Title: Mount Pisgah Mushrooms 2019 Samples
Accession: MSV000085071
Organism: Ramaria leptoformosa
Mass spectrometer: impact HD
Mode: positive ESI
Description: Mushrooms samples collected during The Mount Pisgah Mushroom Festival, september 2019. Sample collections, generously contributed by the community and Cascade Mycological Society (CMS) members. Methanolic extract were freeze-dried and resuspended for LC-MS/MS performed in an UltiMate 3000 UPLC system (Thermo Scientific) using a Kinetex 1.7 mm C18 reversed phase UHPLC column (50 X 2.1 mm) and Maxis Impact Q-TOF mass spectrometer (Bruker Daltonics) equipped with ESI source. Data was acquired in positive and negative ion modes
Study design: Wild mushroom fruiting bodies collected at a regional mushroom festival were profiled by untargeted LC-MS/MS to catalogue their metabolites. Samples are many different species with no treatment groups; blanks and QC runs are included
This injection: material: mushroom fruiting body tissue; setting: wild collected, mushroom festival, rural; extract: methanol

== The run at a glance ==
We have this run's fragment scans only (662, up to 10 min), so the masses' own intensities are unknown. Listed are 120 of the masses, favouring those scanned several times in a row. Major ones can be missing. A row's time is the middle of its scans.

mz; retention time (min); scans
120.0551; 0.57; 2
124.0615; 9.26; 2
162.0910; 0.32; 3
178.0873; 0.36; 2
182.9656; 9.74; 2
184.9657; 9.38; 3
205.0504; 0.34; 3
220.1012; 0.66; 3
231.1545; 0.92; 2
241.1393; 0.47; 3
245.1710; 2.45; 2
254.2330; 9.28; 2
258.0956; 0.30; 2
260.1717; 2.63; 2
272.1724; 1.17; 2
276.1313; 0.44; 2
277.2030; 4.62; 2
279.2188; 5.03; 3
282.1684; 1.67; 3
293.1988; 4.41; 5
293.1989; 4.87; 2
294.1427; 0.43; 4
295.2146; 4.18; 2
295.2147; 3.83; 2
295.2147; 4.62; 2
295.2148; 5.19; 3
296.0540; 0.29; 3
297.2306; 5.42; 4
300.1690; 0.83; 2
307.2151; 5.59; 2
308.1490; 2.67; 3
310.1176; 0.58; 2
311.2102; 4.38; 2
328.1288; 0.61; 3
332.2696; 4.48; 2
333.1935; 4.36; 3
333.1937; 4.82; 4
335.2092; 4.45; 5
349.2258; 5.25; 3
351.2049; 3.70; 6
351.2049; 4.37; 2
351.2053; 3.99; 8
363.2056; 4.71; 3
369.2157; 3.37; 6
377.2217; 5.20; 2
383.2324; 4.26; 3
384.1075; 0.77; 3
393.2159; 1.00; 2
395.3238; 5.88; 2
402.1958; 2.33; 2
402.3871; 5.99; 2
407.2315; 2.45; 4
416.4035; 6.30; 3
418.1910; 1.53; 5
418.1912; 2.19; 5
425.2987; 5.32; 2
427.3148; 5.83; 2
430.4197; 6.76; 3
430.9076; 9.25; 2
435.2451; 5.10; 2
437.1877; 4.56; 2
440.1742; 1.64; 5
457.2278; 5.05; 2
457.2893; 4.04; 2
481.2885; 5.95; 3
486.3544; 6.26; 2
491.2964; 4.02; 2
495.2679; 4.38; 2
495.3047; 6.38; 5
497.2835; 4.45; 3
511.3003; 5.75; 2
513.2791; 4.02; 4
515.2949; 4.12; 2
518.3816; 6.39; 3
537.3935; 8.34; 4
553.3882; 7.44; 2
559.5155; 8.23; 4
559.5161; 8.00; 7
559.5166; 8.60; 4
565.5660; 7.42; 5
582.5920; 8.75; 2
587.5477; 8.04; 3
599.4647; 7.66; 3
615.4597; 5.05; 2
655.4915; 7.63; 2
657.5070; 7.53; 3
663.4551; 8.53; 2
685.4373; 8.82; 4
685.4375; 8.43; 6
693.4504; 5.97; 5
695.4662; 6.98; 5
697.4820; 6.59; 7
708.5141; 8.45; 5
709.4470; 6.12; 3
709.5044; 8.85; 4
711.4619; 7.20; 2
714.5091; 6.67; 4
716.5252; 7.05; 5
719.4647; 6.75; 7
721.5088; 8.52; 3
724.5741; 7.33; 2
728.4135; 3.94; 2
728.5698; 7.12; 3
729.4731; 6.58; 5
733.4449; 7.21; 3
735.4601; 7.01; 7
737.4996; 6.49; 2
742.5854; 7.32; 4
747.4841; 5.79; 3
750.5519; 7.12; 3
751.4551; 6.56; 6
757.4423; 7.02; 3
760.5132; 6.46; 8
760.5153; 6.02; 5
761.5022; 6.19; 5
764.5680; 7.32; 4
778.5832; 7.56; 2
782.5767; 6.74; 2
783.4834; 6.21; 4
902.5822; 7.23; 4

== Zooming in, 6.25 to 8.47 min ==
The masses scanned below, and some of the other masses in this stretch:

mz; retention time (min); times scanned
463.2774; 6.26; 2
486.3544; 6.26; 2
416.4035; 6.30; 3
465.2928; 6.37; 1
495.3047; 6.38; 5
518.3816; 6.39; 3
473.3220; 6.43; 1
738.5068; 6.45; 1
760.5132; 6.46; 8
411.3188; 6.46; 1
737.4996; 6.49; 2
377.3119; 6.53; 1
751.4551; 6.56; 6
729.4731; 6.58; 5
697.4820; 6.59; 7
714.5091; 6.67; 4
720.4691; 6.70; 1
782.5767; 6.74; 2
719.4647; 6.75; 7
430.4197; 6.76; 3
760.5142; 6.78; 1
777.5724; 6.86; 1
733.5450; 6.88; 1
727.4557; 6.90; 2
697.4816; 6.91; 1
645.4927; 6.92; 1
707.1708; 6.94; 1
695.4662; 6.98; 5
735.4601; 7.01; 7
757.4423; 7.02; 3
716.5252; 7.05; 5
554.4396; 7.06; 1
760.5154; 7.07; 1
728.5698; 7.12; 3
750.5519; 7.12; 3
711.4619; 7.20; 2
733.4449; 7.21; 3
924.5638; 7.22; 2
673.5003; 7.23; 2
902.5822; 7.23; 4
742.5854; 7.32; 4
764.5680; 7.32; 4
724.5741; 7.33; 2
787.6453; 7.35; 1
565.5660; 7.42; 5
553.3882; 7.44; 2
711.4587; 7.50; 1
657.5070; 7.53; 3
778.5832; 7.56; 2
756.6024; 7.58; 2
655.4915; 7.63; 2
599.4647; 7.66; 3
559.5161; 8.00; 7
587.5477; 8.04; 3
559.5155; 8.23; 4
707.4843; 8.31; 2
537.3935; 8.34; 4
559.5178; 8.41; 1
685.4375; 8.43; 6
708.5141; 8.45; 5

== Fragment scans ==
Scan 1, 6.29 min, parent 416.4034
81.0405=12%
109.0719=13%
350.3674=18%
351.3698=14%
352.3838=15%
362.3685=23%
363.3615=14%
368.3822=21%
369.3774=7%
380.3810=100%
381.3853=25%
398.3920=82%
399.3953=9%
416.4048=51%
Losses from the precursor: H2O to 398.3920, 2 H2O to 380.3810. Formula: undetermined. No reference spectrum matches.

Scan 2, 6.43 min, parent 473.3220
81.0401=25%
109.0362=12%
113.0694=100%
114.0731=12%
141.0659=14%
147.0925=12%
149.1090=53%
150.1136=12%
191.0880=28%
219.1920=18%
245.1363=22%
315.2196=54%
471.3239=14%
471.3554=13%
Low-mass fragments fit 141.0659 C6H9N2O2+. Formula: undetermined. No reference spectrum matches.

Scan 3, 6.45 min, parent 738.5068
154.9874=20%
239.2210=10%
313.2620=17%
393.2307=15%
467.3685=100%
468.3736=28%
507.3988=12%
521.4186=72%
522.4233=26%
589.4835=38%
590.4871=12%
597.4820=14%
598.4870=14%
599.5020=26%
Probably PE 36:5, C41H72NO8P, as [M+H]+.
Assigned peaks:
- m/z 599.5020 C39H67O4+
- m/z 589.4835 C37H65O5+
- m/z 521.4186 C32H57O5+
- m/z 507.3988 C31H56O3P+
- m/z 393.2307 C25H31NO3+•

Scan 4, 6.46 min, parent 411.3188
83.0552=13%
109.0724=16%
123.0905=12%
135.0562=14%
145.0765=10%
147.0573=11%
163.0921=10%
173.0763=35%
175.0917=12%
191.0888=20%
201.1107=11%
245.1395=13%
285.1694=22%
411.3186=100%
Low-mass fragments fit 145.0765 C9H9N2+. Formula: undetermined. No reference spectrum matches.

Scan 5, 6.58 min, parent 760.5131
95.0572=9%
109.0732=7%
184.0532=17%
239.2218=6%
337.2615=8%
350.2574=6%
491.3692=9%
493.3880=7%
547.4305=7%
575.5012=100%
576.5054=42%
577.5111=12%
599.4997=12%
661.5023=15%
Lipid: PS 34:2 (C40H74NO10P, [M+H]+). Sum composition; the individual chains are not resolved.
Assigned peaks:
- m/z 661.5023 C40H69O7+
- m/z 575.5012 C37H67O4+
- m/z 493.3880 C30H53O5+

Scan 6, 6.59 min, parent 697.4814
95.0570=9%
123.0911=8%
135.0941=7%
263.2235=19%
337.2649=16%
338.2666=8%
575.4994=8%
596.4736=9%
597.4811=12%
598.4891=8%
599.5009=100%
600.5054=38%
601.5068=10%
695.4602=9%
C39H70O8P+; most likely C39H69O8P as [M+H]+. No structure assigned. Likely class: Glycerophospholipids.
Assigned peaks:
- m/z 599.5009 C39H67O4+ loss of H3PO4

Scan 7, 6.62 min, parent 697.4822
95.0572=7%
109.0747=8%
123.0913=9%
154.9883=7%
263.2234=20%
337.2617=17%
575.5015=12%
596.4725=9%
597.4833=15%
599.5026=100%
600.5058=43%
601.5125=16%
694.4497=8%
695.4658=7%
C39H70O8P+; most likely C39H69O8P as [M+H]+. No structure assigned. Likely class: Glycerophospholipids.
Assigned peaks:
- m/z 599.5026 C39H67O4+ loss of H3PO4
- m/z 575.5015 C37H67O4+
- m/z 154.9883 C6H4O3P+

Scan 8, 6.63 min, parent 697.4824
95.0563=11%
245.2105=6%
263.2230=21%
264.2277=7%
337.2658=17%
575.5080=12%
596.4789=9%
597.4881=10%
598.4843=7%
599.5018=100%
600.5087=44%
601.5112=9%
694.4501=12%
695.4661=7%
C39H70O8P+; most likely C39H69O8P as [M+H]+. No structure assigned.
Assigned peaks:
- m/z 600.5087 C39H68O4+•
- m/z 599.5018 C39H67O4+ loss of H3PO4
- m/z 597.4881 C39H65O4+
- m/z 263.2230 C14H31O4+
- m/z 245.2105 C14H29O3+

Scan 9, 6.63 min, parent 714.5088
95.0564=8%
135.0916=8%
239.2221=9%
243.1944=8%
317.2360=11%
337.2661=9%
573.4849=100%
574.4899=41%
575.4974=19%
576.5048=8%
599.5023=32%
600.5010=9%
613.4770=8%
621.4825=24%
Lipid: PE 34:3 (C39H72NO8P, [M+H]+).
Assigned peaks:
- m/z 621.4825 C34H70O7P+ loss of C5H3NO
- m/z 600.5010 C38H66NO4+
- m/z 573.4849 C37H65O4+
- m/z 317.2360 C20H31NO2+•
- m/z 243.1944 C14H27O3+

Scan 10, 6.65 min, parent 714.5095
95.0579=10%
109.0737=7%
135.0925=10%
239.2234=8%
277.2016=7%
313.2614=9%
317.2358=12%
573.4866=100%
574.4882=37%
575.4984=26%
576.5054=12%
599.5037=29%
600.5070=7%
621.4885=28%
phosphatidylethanolamine; PE 34:3; C39H72NO8P; [M+H]+.
Assigned peaks:
- m/z 573.4866 C37H65O4+
- m/z 317.2358 C20H31NO2+•
- m/z 277.2016 C14H29O5+

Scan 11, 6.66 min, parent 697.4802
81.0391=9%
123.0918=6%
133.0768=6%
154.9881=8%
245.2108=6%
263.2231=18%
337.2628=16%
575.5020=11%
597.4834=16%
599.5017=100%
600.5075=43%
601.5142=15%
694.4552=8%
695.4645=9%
C39H70O8P+; most likely C39H69O8P as [M+H]+. No structure assigned. Likely class: Glycerophospholipids.
Assigned peaks:
- m/z 599.5017 C39H67O4+ loss of H3PO4
- m/z 575.5020 C37H67O4+
- m/z 263.2231 C14H31O4+
- m/z 245.2108 C14H29O3+

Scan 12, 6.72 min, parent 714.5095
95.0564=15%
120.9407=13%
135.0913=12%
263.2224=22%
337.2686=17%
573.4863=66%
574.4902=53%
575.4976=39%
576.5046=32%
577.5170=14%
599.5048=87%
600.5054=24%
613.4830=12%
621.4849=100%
Lipid: PE 34:3 (C39H72NO8P, [M+H]+).
Assigned peaks:
- m/z 621.4849 C34H70O7P+ loss of C5H3NO
- m/z 577.5170 C37H69O4+
- m/z 573.4863 C37H65O4+
- m/z 263.2224 C14H31O4+

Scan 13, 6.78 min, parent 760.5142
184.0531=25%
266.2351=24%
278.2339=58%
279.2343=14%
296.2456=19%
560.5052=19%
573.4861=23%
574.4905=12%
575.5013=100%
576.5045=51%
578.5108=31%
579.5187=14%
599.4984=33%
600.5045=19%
Lipid: PS 34:2 (C40H74NO10P, [M+H]+).
Assigned peaks:
- m/z 575.5013 C37H67O4+
- m/z 573.4861 C37H65O4+
- m/z 560.5052 C36H66NO3+
- m/z 278.2339 C14H32NO4+

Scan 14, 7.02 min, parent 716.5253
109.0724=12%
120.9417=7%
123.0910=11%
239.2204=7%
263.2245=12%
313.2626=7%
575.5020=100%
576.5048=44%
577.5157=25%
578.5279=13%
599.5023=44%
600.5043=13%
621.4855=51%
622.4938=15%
Fragments are those of a phosphatidylethanolamine. Mass fits PE 34:2, C39H74NO8P, as [M+H]+. Only the total of carbons and double bonds is known.
Assigned peaks:
- m/z 622.4938 C37H69NO4P+ loss of C2H6O4
- m/z 621.4855 C34H70O7P+ loss of C5H5NO
- m/z 575.5020 C37H67O4+
- m/z 263.2245 C17H29NO+•

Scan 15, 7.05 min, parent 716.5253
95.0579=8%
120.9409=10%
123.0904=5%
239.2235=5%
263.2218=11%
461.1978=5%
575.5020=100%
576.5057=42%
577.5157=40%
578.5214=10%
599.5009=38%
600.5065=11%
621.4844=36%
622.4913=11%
PE 34:2, C39H74NO8P, [M+H]+; phosphatidylethanolamine by its class-specific fragments. Sum composition; the individual chains are not resolved.
Assigned peaks:
- m/z 621.4844 C34H70O7P+ loss of C5H5NO
- m/z 575.5020 C37H67O4+
- m/z 263.2218 C14H31O4+

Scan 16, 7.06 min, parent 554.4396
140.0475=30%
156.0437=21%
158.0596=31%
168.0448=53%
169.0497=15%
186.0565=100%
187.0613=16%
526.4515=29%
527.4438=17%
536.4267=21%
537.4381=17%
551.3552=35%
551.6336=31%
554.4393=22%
Losses from the precursor: H2O to 536.4267. Formula: undetermined. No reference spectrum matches.

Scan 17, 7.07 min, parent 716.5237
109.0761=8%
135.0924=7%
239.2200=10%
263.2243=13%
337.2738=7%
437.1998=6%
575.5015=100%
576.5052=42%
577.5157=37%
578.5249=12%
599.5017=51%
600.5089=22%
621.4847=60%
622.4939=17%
Lipid: PE 34:2 (C39H74NO8P, [M+H]+). Only the total of carbons and double bonds is known.
Assigned peaks:
- m/z 622.4939 C37H69NO4P+ loss of C2H6O4
- m/z 621.4847 C34H70O7P+ loss of C5H5NO
- m/z 600.5089 C35H71NO4P+
- m/z 575.5015 C37H67O4+
- m/z 337.2738 C21H37O3+
- m/z 263.2243 C17H29NO+•

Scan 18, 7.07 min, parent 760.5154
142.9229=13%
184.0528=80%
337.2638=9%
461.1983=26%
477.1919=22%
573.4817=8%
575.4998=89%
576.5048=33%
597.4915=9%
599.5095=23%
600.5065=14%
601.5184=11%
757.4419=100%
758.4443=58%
Lipid: PS 34:2 (C40H74NO10P, [M+H]+).
Assigned peaks:
- m/z 601.5184 C39H69O4+

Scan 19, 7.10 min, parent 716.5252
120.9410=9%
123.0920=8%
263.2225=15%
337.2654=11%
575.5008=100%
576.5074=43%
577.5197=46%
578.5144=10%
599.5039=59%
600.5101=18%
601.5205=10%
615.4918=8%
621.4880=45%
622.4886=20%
PE 34:2, C39H74NO8P, [M+H]+; phosphatidylethanolamine by its class-specific fragments. Sum composition; the individual chains are not resolved.
Assigned peaks:
- m/z 577.5197 C37H69O4+
- m/z 575.5008 C37H67O4+
- m/z 263.2225 C14H31O4+

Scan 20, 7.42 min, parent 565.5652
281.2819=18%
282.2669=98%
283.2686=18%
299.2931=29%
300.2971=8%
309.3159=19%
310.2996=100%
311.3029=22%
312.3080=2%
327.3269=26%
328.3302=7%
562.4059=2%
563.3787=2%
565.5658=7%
Formula candidates: C36H73N2O2+, score 0.18. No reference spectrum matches.

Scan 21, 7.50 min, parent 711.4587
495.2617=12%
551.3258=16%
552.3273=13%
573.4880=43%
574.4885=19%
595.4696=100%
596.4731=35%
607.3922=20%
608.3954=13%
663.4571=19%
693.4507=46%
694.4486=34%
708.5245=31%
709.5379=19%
Formula: undetermined. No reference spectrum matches.

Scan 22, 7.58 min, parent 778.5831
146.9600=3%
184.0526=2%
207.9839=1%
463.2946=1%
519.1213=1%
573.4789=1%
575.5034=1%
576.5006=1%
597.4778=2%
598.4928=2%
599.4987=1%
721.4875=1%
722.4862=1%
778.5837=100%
Tentative composition C43H81NNaO9+. Another ion of the same compound would help confirm this.

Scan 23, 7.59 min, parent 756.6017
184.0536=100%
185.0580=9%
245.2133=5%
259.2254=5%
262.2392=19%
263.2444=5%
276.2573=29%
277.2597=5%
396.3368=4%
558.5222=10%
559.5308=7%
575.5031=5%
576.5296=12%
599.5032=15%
Tentative composition C43H82NO9+. A better scan would help confirm this.

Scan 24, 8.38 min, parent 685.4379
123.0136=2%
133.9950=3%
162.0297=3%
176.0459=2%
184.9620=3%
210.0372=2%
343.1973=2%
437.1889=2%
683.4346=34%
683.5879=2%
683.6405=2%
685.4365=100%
Tentative composition C42H63NaO4P+. Another ion of the same compound would help confirm this.

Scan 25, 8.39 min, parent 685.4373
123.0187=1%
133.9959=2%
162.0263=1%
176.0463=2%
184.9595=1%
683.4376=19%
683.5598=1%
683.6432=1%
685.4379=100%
Tentative composition C42H63NaO4P+. Another ion of the same compound would help confirm this.

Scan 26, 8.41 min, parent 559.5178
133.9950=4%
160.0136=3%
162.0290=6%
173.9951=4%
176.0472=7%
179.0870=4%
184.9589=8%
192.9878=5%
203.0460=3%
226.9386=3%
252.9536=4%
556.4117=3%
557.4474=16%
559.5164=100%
Likely inorganic or metal-containing ion. A better scan would help confirm this.

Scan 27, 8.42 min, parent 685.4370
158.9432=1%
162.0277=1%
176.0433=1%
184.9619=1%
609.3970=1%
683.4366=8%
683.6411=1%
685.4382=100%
Ion formula C42H63NaO4P+; adduct and structure open. Another ion of the same compound would help confirm this.

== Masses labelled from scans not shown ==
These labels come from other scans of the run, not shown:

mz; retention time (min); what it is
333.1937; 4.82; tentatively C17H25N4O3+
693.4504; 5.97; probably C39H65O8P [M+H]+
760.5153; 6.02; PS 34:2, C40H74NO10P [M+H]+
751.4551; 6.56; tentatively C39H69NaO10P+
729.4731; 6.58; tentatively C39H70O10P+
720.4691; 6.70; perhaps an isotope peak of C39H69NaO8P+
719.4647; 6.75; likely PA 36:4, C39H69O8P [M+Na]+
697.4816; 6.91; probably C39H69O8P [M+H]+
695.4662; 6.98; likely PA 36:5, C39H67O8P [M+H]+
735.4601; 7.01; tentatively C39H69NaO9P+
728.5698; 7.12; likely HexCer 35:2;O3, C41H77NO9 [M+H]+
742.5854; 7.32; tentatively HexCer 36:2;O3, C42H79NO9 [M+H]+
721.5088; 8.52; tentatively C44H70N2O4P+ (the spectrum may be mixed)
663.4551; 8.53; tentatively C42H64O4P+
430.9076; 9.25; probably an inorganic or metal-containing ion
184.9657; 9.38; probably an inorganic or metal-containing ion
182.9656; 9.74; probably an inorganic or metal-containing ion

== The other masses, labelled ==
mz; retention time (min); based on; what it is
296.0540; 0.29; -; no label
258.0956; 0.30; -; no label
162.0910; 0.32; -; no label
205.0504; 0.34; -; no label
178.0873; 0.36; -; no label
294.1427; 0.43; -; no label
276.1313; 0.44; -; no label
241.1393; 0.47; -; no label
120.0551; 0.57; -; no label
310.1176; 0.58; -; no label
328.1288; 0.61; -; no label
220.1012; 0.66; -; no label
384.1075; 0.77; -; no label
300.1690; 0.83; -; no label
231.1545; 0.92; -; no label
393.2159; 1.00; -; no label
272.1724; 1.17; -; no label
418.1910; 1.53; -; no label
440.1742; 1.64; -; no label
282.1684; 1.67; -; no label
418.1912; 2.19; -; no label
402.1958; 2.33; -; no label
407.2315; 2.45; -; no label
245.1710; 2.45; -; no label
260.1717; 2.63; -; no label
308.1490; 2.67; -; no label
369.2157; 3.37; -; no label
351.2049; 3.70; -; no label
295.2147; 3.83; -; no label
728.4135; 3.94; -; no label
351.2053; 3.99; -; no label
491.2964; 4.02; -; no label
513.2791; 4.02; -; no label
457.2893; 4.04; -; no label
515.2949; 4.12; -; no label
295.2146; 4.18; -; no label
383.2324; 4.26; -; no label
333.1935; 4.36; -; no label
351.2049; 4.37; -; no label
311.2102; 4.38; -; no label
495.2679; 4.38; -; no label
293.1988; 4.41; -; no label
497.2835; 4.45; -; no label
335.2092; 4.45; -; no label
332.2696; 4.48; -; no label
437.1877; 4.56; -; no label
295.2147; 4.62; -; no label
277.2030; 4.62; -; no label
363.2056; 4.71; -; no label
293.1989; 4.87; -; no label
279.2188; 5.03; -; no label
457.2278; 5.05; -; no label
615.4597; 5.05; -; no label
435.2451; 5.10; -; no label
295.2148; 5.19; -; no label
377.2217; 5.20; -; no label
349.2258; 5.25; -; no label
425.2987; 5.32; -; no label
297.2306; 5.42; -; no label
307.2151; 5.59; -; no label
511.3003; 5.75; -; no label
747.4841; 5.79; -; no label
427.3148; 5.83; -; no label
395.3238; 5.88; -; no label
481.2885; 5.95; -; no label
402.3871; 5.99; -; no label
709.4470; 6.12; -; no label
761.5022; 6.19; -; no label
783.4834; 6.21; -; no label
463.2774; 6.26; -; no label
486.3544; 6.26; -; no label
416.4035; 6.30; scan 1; no label
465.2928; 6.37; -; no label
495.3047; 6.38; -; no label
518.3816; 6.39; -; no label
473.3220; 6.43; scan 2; no label
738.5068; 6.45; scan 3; likely PE 36:5, C41H72NO8P [M+H]+
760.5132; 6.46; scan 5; PS 34:2, C40H74NO10P [M+H]+
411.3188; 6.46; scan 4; no label
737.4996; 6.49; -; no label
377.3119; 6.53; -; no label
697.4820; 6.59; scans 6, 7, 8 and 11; probably C39H69O8P [M+H]+
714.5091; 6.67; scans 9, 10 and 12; PE 34:3, C39H72NO8P [M+H]+
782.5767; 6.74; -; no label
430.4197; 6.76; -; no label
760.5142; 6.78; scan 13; PS 34:2, C40H74NO10P [M+H]+
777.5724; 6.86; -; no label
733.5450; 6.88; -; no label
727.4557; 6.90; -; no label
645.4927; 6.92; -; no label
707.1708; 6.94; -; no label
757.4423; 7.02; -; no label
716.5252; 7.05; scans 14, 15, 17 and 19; PE 34:2, C39H74NO8P [M+H]+
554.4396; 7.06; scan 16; no label
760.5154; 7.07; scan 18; PS 34:2, C40H74NO10P [M+H]+
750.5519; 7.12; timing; probably [M+Na]+ of the molecule that gives 728.5698 (likely HexCer 35:2;O3)
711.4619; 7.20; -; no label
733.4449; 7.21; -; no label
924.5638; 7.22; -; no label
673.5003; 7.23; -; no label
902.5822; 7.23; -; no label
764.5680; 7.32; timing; probably [M+Na]+ of the molecule that gives 742.5854 (tentatively HexCer 36:2;O3)
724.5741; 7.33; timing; probably [M+H-H2O]+ of the molecule that gives 742.5854 (tentatively HexCer 36:2;O3)
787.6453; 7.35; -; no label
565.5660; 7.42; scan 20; no label
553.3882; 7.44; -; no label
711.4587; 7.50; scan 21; no label
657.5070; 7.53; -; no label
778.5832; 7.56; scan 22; tentatively C43H81NNaO9+
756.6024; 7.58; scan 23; tentatively C43H82NO9+
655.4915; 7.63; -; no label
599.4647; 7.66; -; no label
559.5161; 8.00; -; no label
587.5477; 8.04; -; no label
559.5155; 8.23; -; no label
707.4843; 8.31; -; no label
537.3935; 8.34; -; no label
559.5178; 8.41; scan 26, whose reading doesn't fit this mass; no label
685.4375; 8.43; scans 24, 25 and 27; tentatively C42H63NaO4P+
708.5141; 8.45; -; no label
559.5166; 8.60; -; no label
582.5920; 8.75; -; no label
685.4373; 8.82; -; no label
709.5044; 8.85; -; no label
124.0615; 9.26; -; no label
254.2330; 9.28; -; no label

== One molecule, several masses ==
- At 7.12 min, 2 masses probably come from one molecule, likely HexCer 35:2;O3 (C41H77NO9): 728.5698 [M+H]+ and 750.5519 [M+Na]+.
- At 7.32 min, 3 masses probably come from one molecule, tentatively HexCer 36:2;O3 (C42H79NO9): 742.5854 [M+H]+, 764.5680 [M+Na]+ and 724.5741 [M+H-H2O]+.